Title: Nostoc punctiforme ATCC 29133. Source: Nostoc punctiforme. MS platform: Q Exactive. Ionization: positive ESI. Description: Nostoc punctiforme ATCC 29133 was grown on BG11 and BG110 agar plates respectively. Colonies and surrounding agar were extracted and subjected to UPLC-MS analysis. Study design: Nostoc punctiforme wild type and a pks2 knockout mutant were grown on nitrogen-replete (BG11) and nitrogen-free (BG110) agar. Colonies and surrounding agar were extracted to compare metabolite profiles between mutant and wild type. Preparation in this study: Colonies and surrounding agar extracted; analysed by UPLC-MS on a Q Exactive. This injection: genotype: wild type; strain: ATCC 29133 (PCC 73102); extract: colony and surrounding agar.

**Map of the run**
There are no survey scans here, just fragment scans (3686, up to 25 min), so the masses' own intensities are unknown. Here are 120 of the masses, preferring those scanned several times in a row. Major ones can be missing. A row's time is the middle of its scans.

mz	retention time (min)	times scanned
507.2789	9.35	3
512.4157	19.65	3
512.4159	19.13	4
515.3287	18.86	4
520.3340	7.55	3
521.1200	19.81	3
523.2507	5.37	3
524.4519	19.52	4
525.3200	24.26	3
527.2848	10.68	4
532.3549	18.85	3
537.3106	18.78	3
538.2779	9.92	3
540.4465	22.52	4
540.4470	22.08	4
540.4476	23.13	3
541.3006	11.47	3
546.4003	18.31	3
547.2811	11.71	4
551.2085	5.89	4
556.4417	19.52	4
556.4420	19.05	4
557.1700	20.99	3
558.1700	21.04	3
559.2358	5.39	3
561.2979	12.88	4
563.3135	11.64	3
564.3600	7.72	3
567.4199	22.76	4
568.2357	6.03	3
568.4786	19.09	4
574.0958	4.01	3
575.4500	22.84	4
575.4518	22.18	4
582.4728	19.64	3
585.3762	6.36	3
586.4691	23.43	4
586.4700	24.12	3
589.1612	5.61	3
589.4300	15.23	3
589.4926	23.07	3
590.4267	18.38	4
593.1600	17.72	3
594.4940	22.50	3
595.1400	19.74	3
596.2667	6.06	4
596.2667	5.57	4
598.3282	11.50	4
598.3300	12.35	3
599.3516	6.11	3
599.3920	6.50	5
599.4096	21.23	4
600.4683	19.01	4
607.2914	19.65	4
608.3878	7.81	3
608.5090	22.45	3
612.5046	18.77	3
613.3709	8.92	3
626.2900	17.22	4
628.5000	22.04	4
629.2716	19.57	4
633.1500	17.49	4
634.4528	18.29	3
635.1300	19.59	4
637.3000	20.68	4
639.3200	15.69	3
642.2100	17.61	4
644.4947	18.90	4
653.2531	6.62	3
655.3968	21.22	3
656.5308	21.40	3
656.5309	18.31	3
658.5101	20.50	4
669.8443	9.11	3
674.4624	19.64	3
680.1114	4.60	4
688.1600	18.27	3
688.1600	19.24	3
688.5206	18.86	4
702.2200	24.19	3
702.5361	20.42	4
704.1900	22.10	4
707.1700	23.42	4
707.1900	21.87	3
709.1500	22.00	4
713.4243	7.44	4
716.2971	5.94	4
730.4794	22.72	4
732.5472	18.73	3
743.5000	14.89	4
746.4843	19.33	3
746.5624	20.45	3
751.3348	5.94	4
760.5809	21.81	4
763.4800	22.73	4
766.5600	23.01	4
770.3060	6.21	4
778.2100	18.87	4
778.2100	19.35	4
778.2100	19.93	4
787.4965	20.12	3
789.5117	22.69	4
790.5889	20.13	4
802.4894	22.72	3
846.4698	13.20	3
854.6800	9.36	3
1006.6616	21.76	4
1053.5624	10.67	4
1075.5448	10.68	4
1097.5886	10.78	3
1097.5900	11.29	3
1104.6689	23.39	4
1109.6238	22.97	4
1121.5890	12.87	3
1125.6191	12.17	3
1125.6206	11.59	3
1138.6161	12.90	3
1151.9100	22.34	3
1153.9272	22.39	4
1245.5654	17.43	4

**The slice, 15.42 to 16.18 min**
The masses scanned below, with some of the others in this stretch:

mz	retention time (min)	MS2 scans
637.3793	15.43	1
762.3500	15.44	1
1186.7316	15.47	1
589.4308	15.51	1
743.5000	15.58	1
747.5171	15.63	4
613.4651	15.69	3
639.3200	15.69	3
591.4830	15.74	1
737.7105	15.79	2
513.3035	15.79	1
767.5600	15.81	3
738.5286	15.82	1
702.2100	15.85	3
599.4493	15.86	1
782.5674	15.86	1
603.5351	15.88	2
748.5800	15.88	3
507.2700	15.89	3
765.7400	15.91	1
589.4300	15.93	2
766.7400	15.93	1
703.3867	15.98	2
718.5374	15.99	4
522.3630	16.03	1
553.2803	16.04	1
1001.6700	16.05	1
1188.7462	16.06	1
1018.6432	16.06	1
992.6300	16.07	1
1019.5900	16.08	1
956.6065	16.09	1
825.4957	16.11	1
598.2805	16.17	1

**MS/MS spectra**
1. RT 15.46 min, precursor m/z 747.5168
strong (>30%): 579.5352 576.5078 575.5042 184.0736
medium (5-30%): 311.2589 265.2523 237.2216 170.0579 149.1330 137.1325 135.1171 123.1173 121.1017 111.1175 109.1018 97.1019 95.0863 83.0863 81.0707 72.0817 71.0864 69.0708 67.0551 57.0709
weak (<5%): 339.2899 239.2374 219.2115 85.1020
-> By mass alone: 149.1330 C11H17+, 137.1325 C10H17+, 135.1171 C10H15+, 123.1173 C9H15+, 121.1017 C9H13+, 111.1175 C8H15+, 109.1018 C8H13+, 97.1019 C7H13+, 95.0863 C7H11+, 83.0863 C6H11+, 81.0707 C6H9+, 72.0817 C4H10N+, 71.0864 C5H11+, 69.0708 C5H9+, 67.0551 C5H7+, 57.0709 C4H9+. Candidate ion formulas, none certain: C42H71N2O9+, score 0.12.

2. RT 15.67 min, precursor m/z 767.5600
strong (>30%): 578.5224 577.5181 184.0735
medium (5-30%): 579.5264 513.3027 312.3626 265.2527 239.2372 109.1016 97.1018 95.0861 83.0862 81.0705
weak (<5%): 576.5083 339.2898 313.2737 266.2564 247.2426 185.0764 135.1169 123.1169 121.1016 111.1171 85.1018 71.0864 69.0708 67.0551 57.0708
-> By mass alone: 109.1016 C8H13+, 97.1018 C7H13+, 95.0861 C7H11+, 83.0862 C6H11+, 81.0705 C6H9+.

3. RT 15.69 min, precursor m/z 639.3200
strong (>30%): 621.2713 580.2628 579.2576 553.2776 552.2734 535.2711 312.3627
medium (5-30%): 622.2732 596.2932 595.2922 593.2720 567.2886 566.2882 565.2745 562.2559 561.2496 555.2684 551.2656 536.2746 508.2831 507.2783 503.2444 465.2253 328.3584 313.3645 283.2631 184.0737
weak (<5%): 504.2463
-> Tentative composition C37H43N4O6+.

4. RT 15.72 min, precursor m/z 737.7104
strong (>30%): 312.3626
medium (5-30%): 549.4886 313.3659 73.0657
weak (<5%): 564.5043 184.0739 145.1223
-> By mass alone: 73.0657 C4H9O+. Candidate ion formulas, none certain: C46H93N2O4+, score 0.24.

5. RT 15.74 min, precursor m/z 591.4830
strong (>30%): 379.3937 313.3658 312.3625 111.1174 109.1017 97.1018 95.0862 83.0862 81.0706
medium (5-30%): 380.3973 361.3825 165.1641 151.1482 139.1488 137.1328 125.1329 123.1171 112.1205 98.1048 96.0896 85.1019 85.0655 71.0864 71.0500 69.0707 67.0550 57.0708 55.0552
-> Likely formula C33H66O8 ([M+H]+, ion C33H67O8+). Confidence 0.77.
Assigned peaks: 379.3937 C26H51O+; 165.1641 C12H21+; 151.1482 C11H19+; 139.1488 C10H19+; 137.1328 C10H17+; 125.1329 C9H17+; 123.1171 C9H15+; 111.1174 C8H15+; 109.1017 C8H13+; 97.1018 C7H13+; 95.0862 C7H11+; 85.1019 C6H13+; 85.0655 C5H9O+; 83.0862 C6H11+; 81.0706 C6H9+; 71.0864 C5H11+; 71.0500 C4H7O+; 69.0707 C5H9+; 67.0550 C5H7+; 57.0708 C4H9+; 55.0552 C4H7+

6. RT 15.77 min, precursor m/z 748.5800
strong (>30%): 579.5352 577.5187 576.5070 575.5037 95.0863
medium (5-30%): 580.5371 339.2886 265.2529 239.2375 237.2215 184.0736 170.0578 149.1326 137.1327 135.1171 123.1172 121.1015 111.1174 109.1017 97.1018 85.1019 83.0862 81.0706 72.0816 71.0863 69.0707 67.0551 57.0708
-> By mass alone: 149.1326 C11H17+, 137.1327 C10H17+, 135.1171 C10H15+, 123.1172 C9H15+, 121.1015 C9H13+, 111.1174 C8H15+, 109.1017 C8H13+, 97.1018 C7H13+, 95.0863 C7H11+, 85.1019 C6H13+, 83.0862 C6H11+, 81.0706 C6H9+, 72.0816 C4H10N+, 71.0863 C5H11+, 69.0707 C5H9+, 67.0551 C5H7+, 57.0708 C4H9+.

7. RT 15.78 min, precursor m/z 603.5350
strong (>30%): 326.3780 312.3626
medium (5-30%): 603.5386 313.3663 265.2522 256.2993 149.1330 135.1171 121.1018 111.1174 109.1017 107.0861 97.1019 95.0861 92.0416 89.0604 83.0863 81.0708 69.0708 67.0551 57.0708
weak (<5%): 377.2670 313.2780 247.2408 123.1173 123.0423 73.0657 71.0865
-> By mass alone: 149.1330 C11H17+, 135.1171 C10H15+, 121.1018 C9H13+, 111.1174 C8H15+, 109.1017 C8H13+, 107.0861 C8H11+, 97.1019 C7H13+, 95.0861 C7H11+, 89.0604 C4H9O2+, 83.0863 C6H11+, 81.0708 C6H9+, 69.0708 C5H9+, 67.0551 C5H7+, 57.0708 C4H9+.

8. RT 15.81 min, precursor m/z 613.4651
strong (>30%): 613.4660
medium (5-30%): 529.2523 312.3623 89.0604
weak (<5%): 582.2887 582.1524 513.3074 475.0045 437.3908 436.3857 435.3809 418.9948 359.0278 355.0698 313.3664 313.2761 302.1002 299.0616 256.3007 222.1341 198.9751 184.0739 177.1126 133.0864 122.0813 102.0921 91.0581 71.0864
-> By mass alone: 122.0813 C4H12NO3+, 102.0921 C5H12NO+, 89.0604 C4H9O2+, 71.0864 C5H11+.

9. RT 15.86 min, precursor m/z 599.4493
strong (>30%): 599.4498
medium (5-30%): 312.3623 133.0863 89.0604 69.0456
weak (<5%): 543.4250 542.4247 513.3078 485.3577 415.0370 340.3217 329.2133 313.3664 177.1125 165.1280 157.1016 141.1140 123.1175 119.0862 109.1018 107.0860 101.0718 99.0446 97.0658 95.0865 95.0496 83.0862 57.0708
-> Composition C32H64NaO8+; not identified further. This ion alone may not settle the call.

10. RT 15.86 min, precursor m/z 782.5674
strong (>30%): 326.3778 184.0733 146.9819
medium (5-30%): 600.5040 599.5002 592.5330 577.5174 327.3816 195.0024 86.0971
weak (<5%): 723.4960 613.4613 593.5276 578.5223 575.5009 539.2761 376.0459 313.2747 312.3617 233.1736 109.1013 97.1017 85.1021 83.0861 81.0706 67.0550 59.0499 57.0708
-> Tentative composition C42H82NNaO8P+.

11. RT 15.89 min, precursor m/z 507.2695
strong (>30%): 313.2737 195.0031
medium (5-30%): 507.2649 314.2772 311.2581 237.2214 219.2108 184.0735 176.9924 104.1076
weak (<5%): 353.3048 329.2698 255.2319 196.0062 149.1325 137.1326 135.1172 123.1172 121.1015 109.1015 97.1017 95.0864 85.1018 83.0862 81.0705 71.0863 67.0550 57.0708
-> Probably LPG 16:0, C22H45O9P, as [M+Na]+. Confidence 0.76.
Assigned peaks: 313.2737 C19H37O3+; 237.2214 C16H29O+; 219.2108 C16H27+; 195.0031 C3H9NaO6P+; 176.9924 C3H7NaO5P+; 135.1172 C10H15+

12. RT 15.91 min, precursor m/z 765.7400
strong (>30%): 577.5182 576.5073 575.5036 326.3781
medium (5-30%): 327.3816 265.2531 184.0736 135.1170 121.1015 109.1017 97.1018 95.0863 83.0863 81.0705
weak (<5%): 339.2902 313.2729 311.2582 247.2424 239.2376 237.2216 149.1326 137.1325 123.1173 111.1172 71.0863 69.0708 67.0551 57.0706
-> By mass alone: 135.1170 C10H15+, 121.1015 C9H13+, 109.1017 C8H13+, 97.1018 C7H13+, 95.0863 C7H11+, 83.0863 C6H11+, 81.0705 C6H9+.

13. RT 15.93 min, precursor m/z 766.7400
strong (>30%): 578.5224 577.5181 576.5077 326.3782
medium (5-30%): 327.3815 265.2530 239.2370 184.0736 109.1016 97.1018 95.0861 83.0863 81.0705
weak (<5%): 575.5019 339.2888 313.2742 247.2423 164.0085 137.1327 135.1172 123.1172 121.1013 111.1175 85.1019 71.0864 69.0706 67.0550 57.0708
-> By mass alone: 109.1016 C8H13+, 97.1018 C7H13+, 95.0861 C7H11+, 83.0863 C6H11+, 81.0705 C6H9+.

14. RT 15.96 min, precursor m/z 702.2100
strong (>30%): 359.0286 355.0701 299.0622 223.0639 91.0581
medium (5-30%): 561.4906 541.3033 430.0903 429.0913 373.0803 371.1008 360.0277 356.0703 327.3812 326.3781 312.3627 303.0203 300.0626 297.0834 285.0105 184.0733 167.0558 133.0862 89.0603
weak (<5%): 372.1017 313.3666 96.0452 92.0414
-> Likely siloxane background ion. Confidence 0.95.

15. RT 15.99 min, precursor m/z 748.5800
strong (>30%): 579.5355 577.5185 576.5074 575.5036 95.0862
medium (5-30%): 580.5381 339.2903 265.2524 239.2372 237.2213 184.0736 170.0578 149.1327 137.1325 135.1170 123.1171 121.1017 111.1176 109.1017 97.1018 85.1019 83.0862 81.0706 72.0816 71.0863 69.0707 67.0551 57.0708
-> By mass alone: 149.1327 C11H17+, 137.1325 C10H17+, 135.1170 C10H15+, 123.1171 C9H15+, 121.1017 C9H13+, 111.1176 C8H15+, 109.1017 C8H13+, 97.1018 C7H13+, 95.0862 C7H11+, 85.1019 C6H13+, 83.0862 C6H11+, 81.0706 C6H9+, 72.0816 C4H10N+, 71.0863 C5H11+, 69.0707 C5H9+, 67.0551 C5H7+, 57.0708 C4H9+.

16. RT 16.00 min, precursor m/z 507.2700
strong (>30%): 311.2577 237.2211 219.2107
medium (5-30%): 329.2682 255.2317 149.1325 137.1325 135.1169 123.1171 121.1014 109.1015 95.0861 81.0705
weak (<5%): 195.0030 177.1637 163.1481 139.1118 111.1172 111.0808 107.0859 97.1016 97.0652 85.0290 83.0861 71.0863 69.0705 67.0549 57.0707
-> Probably LPG 16:0, C22H45O9P, as [M+Na]+. A better scan would help confirm this. Confidence 0.70.
Assigned peaks: 311.2577 C17H36NaO3+; 237.2211 C14H30NaO+; 219.2107 C16H27+; 163.1481 C12H19+; 149.1325 C11H17+; 137.1325 C10H17+; 135.1169 C10H15+; 123.1171 C9H15+; 121.1014 C9H13+; 109.1015 C8H13+; 97.1016 C7H13+; 95.0861 C7H11+; 83.0861 C6H11+; 81.0705 C6H9+

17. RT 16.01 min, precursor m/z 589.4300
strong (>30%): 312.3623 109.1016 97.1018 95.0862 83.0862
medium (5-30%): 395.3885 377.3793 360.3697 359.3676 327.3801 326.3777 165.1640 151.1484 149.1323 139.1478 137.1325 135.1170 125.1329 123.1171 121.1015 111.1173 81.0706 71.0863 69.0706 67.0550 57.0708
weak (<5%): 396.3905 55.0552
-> By mass alone: 165.1640 C12H21+, 151.1484 C11H19+, 137.1325 C10H17+, 135.1170 C10H15+, 125.1329 C9H17+, 123.1171 C9H15+, 121.1015 C9H13+, 111.1173 C8H15+, 109.1016 C8H13+, 97.1018 C7H13+, 95.0862 C7H11+, 83.0862 C6H11+, 81.0706 C6H9+, 71.0863 C5H11+, 69.0706 C5H9+, 67.0550 C5H7+, 57.0708 C4H9+.

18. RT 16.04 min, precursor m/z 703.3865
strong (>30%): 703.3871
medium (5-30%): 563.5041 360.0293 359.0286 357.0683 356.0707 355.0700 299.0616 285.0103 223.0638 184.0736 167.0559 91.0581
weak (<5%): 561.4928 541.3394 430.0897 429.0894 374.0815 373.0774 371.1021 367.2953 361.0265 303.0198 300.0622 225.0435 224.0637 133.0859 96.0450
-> Likely siloxane background ion. Confidence 0.95.

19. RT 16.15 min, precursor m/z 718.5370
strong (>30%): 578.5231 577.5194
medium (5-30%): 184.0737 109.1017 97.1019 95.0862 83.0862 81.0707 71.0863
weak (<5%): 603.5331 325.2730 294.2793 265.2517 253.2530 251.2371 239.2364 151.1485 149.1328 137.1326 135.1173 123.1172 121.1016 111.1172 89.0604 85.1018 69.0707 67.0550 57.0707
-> Composition C39H77NO8P+; not identified further. Confidence 0.92. Likely class: Glycerophospholipids. A better scan would help confirm this.
Assigned peaks: 577.5194 C37H69O4+; 184.0737 C5H15NO4P+; 123.1172 C9H15+; 121.1016 C9H13+; 109.1017 C8H13+; 97.1019 C7H13+; 95.0862 C7H11+; 85.1018 C6H13+; 83.0862 C6H11+; 81.0707 C6H9+; 71.0863 C5H11+; 69.0707 C5H9+; 57.0707 C4H9+

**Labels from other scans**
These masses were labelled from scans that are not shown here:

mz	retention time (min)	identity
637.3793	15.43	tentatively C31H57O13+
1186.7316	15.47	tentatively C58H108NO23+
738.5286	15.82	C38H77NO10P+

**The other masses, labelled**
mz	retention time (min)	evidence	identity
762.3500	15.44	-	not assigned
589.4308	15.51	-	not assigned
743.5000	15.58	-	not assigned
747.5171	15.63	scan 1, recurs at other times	not assigned (perhaps background, or a peak's tail)
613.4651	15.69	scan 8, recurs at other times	not assigned (perhaps background, or a peak's tail)
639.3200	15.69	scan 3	tentatively C37H43N4O6+
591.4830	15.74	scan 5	probably C33H66O8 [M+H]+
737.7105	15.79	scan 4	not assigned
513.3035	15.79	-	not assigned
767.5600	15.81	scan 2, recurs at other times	not assigned (perhaps background, or a peak's tail)
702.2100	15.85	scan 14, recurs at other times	probably a siloxane background ion (perhaps background, or a peak's tail)
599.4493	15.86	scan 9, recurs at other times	probably C32H64NaO8+ (perhaps background, or a peak's tail)
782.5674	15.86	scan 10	tentatively C42H82NNaO8P+
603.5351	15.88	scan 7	not assigned
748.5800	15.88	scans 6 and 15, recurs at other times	not assigned (perhaps background, or a peak's tail)
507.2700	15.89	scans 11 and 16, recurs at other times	likely LPG 16:0, C22H45O9P [M+Na]+ (perhaps background, or a peak's tail)
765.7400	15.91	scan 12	not assigned
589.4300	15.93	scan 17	not assigned
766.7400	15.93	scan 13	not assigned
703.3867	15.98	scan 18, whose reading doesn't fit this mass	not assigned
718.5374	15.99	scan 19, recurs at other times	probably C39H77NO8P+ (perhaps background, or a peak's tail)
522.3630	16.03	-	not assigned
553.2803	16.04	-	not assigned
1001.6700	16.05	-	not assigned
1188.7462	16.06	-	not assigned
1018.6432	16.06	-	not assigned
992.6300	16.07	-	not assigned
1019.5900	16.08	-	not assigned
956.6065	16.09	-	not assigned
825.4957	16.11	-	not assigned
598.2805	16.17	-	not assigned